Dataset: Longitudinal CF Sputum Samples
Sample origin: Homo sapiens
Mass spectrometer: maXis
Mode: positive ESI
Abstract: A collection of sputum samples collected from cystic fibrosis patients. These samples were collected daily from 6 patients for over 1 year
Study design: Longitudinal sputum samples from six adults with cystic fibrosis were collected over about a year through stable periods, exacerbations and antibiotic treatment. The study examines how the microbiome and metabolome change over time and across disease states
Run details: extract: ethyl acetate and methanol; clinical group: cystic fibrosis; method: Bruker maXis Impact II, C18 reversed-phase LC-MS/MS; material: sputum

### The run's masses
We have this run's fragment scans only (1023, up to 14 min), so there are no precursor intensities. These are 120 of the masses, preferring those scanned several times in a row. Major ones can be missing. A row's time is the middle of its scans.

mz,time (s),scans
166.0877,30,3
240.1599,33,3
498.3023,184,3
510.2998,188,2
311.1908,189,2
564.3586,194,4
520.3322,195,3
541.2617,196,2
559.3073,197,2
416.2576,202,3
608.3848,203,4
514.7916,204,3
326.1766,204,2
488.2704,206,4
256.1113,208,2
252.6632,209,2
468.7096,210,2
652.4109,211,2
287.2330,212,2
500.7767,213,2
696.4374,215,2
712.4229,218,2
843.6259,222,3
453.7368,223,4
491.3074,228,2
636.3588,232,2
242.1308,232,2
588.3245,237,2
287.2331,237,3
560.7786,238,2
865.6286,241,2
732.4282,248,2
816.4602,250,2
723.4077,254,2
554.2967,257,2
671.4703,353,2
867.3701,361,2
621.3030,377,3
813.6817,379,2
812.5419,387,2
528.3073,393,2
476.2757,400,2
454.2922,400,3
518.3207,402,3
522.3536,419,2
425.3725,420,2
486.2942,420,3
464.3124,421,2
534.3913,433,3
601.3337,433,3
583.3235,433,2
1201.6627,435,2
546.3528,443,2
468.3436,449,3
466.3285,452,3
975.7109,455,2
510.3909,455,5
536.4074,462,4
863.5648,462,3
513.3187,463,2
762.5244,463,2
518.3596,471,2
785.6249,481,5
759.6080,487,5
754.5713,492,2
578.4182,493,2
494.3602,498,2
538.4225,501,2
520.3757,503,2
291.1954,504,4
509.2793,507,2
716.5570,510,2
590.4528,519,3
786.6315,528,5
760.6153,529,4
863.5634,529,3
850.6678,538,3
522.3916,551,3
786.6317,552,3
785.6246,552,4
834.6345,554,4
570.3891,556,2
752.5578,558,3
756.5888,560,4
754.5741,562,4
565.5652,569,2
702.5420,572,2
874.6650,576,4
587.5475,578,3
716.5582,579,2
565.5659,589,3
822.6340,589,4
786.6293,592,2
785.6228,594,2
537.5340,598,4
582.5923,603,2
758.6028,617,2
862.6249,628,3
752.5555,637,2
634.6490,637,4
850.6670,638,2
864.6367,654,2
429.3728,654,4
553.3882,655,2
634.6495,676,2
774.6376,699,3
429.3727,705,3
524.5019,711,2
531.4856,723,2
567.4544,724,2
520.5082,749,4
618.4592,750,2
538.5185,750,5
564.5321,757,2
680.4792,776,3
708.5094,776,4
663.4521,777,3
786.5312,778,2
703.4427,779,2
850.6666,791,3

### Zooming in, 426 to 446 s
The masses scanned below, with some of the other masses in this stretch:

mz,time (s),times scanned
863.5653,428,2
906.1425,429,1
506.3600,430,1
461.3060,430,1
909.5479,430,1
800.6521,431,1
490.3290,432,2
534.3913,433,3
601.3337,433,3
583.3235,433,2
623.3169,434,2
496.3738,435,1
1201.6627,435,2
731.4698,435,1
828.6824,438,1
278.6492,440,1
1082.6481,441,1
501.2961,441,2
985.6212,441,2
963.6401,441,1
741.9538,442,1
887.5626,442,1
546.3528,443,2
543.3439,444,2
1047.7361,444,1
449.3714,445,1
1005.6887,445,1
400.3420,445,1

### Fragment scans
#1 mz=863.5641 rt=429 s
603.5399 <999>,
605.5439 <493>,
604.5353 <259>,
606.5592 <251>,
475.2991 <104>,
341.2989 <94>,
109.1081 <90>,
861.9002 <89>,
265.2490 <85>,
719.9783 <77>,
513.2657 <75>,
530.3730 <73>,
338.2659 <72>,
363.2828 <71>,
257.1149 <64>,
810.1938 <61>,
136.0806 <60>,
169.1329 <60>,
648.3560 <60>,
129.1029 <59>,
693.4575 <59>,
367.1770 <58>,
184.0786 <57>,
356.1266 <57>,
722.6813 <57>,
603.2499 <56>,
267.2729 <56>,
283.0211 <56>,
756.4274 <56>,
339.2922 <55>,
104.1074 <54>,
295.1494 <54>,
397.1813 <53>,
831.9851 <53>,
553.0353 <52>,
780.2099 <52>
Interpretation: Likely formula C45H83O13P ([M+H]+, ion C45H84O13P+). (p = 0.74)

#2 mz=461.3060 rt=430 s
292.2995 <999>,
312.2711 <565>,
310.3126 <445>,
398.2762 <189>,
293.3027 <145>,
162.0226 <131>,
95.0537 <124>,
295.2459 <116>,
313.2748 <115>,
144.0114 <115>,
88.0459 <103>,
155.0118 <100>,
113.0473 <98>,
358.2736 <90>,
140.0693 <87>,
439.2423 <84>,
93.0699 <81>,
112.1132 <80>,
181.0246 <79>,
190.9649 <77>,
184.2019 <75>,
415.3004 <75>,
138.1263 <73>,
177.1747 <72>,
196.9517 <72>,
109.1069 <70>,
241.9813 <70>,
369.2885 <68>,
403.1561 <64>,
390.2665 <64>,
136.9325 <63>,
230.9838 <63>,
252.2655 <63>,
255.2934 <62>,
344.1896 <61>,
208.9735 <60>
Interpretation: By mass alone: 112.1132 C7H14N+, 93.0699 C7H9+.

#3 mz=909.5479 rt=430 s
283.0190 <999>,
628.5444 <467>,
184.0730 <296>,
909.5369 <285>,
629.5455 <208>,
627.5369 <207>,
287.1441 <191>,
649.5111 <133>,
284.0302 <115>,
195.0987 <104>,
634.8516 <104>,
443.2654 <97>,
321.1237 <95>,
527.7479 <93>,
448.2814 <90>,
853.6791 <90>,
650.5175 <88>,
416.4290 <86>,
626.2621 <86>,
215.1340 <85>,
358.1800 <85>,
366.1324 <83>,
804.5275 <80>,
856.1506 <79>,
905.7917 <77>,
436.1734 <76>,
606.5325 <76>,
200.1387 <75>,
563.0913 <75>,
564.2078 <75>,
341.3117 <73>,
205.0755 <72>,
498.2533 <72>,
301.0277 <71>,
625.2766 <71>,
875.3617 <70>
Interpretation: Fragment formulas: 287.1441 C21H19O+, 283.0190 C6H13NaO9P+. Probably PI 38:4, C47H83O13P, as [M+Na]+. (p = 0.74)

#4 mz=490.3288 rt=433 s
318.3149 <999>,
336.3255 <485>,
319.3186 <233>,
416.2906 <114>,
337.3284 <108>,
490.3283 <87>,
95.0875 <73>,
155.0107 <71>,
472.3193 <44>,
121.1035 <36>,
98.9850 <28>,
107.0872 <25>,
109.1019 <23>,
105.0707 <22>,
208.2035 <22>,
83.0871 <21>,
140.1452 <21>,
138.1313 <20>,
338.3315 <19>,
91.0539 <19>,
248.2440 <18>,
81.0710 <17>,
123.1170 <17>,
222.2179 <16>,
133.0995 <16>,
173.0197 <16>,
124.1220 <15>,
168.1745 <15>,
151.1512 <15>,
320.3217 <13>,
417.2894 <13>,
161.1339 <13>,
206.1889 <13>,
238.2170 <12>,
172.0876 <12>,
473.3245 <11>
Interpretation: Ion formula C25H49NO6P+; adduct and structure open. This scan alone may not settle the call.

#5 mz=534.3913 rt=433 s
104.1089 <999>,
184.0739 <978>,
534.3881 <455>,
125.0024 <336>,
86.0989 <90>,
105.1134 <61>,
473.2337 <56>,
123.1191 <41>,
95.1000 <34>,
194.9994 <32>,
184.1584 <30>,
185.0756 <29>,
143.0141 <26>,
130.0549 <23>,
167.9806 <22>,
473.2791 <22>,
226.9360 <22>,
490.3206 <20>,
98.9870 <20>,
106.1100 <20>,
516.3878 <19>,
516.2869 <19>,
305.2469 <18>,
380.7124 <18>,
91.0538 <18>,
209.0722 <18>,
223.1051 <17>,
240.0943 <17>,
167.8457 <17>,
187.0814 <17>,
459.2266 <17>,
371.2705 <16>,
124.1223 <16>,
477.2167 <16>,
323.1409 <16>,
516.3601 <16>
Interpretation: Likely formula C28H56NO6P ([M+H]+, ion C28H57NO6P+). This scan alone may not settle the call. (p = 0.77)

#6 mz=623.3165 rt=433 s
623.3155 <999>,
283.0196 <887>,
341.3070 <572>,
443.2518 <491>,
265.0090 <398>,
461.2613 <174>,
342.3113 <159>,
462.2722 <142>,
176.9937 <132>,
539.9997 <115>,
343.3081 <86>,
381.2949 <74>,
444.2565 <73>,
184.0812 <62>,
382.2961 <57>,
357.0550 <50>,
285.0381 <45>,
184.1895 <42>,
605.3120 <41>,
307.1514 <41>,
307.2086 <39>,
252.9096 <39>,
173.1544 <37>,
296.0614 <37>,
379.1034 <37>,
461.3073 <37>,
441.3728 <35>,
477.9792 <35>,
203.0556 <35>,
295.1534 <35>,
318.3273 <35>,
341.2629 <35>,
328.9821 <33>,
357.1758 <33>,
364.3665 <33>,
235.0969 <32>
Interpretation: A weak lead: LPI 18:0, C27H53O12P, [M+Na]+. (p = 0.66)

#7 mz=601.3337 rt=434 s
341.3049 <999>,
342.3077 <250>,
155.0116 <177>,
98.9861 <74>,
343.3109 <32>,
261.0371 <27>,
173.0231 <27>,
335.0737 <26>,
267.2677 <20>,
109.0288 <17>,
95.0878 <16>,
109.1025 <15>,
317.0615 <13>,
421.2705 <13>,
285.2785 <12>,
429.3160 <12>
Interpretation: Appears at about the same time as scan 6, and the two masses fit one molecule, C27H53O12P, as [M+Na]+ there and [M+H]+ here. A weak lead: LPI 18:0, C27H53O12P, [M+H]+. (p = 0.70)

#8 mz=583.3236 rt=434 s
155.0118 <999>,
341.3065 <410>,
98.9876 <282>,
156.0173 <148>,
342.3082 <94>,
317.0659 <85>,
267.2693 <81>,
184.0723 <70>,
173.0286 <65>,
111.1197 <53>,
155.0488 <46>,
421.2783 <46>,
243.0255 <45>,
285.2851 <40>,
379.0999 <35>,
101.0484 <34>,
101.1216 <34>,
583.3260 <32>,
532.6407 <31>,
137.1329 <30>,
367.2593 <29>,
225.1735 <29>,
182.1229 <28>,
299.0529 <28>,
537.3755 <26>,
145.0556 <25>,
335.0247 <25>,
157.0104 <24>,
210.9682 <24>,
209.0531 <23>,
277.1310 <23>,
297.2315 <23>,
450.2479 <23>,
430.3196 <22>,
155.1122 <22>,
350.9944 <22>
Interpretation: Best ion formula, uncertain: C27H52O11P+. This scan alone may not settle the call. (p = 0.72)

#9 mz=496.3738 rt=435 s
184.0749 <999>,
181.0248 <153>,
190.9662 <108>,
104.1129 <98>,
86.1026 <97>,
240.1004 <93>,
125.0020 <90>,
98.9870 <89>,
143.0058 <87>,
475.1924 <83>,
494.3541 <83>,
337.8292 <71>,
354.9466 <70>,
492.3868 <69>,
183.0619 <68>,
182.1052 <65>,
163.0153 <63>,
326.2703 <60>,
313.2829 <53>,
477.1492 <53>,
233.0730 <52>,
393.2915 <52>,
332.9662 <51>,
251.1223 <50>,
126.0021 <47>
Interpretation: Best ion formula, uncertain: C25H55NO6P+. (p = 0.56) Class: Glycerophospholipids.

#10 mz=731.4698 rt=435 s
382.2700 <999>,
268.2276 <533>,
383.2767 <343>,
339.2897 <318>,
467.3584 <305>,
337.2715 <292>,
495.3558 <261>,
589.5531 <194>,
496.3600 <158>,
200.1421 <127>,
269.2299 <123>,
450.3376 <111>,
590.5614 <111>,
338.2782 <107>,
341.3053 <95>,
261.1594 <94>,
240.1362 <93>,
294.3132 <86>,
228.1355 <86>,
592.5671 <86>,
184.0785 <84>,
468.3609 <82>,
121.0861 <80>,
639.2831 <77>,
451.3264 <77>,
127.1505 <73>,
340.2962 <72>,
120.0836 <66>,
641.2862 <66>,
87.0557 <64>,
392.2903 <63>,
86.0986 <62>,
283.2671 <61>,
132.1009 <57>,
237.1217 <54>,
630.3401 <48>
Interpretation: Best ion formula, uncertain: C38H63N6O8+. (p = 0.67)

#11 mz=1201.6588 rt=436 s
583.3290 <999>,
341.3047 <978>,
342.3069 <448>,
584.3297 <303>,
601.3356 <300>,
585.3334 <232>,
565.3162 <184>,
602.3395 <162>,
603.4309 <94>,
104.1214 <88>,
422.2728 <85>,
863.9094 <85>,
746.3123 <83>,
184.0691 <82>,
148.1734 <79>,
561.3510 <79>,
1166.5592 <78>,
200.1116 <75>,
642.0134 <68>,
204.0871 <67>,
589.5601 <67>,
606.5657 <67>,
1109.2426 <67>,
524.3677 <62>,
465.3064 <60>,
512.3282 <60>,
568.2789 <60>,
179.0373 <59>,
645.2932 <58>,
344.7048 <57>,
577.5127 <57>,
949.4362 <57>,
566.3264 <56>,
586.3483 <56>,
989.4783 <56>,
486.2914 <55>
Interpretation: Comes out with scan 6, and together they fit one molecule, C27H53O12P, as [M+Na]+ there and [2M+H]+ here. The ion is then C54H107O24P2+.

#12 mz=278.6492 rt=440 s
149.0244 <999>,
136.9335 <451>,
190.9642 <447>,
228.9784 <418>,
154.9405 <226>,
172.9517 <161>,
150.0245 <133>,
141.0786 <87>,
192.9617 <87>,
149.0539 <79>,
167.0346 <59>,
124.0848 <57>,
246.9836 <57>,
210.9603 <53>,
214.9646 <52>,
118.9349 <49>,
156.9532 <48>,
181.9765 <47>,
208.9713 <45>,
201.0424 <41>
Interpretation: Likely inorganic or metal-containing ion. (p = 0.80)

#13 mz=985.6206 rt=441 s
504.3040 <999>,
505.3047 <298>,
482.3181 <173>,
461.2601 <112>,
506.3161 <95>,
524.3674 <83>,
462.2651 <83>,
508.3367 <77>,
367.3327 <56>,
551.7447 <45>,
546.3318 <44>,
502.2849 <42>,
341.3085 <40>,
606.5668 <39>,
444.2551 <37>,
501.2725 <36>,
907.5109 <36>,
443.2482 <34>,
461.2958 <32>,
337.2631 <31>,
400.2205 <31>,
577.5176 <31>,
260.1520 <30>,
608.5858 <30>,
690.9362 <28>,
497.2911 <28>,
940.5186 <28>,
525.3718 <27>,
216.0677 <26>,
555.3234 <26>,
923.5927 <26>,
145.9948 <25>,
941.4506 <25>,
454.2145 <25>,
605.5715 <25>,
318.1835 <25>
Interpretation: Best ion formula, uncertain: C46H96N2NaO14P2+.

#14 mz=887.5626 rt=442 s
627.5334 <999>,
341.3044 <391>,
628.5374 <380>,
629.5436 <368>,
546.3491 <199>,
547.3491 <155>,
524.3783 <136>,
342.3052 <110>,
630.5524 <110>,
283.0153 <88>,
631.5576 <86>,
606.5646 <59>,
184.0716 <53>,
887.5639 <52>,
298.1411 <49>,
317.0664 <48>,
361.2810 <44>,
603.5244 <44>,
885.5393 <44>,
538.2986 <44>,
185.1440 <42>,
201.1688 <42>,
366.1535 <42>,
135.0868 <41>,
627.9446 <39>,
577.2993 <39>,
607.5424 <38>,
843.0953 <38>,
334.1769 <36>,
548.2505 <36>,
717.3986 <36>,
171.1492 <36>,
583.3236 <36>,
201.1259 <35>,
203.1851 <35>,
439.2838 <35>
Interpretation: Peaks explained: 603.5244 C35H71O7+, 547.3491 C28H51O10+, 283.0153 C15H8O4P+. A weak lead: PI 38:4, C47H83O13P, [M+H]+. (p = 0.52)

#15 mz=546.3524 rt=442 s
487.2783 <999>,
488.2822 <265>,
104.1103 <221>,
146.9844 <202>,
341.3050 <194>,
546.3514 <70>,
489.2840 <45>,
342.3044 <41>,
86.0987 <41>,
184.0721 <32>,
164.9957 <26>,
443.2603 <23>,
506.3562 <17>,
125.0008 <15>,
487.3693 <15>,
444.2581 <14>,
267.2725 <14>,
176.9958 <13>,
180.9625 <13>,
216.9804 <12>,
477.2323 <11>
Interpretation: Ion formula C26H54NNaO7P+; adduct and structure open. This scan alone may not settle the call.

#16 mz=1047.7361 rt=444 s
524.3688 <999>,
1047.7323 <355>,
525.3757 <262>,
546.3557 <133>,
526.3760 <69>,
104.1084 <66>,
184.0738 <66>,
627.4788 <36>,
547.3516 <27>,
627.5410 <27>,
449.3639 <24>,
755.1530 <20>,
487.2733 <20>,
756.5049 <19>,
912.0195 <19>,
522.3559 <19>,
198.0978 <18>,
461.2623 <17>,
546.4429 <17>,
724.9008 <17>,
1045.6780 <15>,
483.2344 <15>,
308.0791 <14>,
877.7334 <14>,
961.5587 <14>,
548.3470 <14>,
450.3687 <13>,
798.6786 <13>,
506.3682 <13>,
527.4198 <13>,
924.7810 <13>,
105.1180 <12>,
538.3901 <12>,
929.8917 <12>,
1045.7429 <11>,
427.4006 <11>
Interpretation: Ion formula C52H109N2O14P2+; adduct and structure open. Much of the strong signal is not assigned to this ion.

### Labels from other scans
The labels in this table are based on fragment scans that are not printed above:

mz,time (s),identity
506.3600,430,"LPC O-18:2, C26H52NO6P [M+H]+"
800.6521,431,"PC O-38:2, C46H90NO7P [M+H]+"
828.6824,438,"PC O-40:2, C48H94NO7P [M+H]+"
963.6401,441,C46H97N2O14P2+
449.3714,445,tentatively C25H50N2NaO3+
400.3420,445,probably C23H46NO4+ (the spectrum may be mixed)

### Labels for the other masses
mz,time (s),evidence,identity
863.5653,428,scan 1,probably C45H83O13P [M+H]+
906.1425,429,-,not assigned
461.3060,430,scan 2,not assigned
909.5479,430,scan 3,"likely PI 38:4, C47H83O13P [M+Na]+"
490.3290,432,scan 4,probably C25H49NO6P+
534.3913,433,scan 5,probably C28H56NO6P [M+H]+
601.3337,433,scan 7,"tentatively LPI 18:0, C27H53O12P [M+H]+"
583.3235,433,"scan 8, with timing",probably [M+H-H2O]+ of the molecule that gives 601.3337 (tentatively LPI 18:0)
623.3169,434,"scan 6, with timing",probably [M+Na]+ of the molecule that gives 601.3337 (tentatively LPI 18:0)
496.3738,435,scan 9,tentatively C25H55NO6P+
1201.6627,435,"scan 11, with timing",probably [2M+H]+ of the molecule that gives 601.3337 (tentatively LPI 18:0)
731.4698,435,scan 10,tentatively C38H63N6O8+
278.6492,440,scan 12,probably an inorganic or metal-containing ion
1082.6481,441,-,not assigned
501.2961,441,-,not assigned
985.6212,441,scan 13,tentatively C46H96N2NaO14P2+
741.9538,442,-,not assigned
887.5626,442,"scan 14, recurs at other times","tentatively PI 38:4, C47H83O13P [M+H]+ (perhaps background, or a peak's tail)"
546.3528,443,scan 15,probably C26H54NNaO7P+
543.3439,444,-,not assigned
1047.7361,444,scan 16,probably C52H109N2O14P2+ (the spectrum may be mixed)
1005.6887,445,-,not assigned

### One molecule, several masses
- At 433 s, 4 masses probably come from one molecule, tentatively LPI 18:0 (C27H53O12P): 601.3337 [M+H]+, 623.3169 [M+Na]+, 583.3235 [M+H-H2O]+ and 1201.6627 [2M+H]+.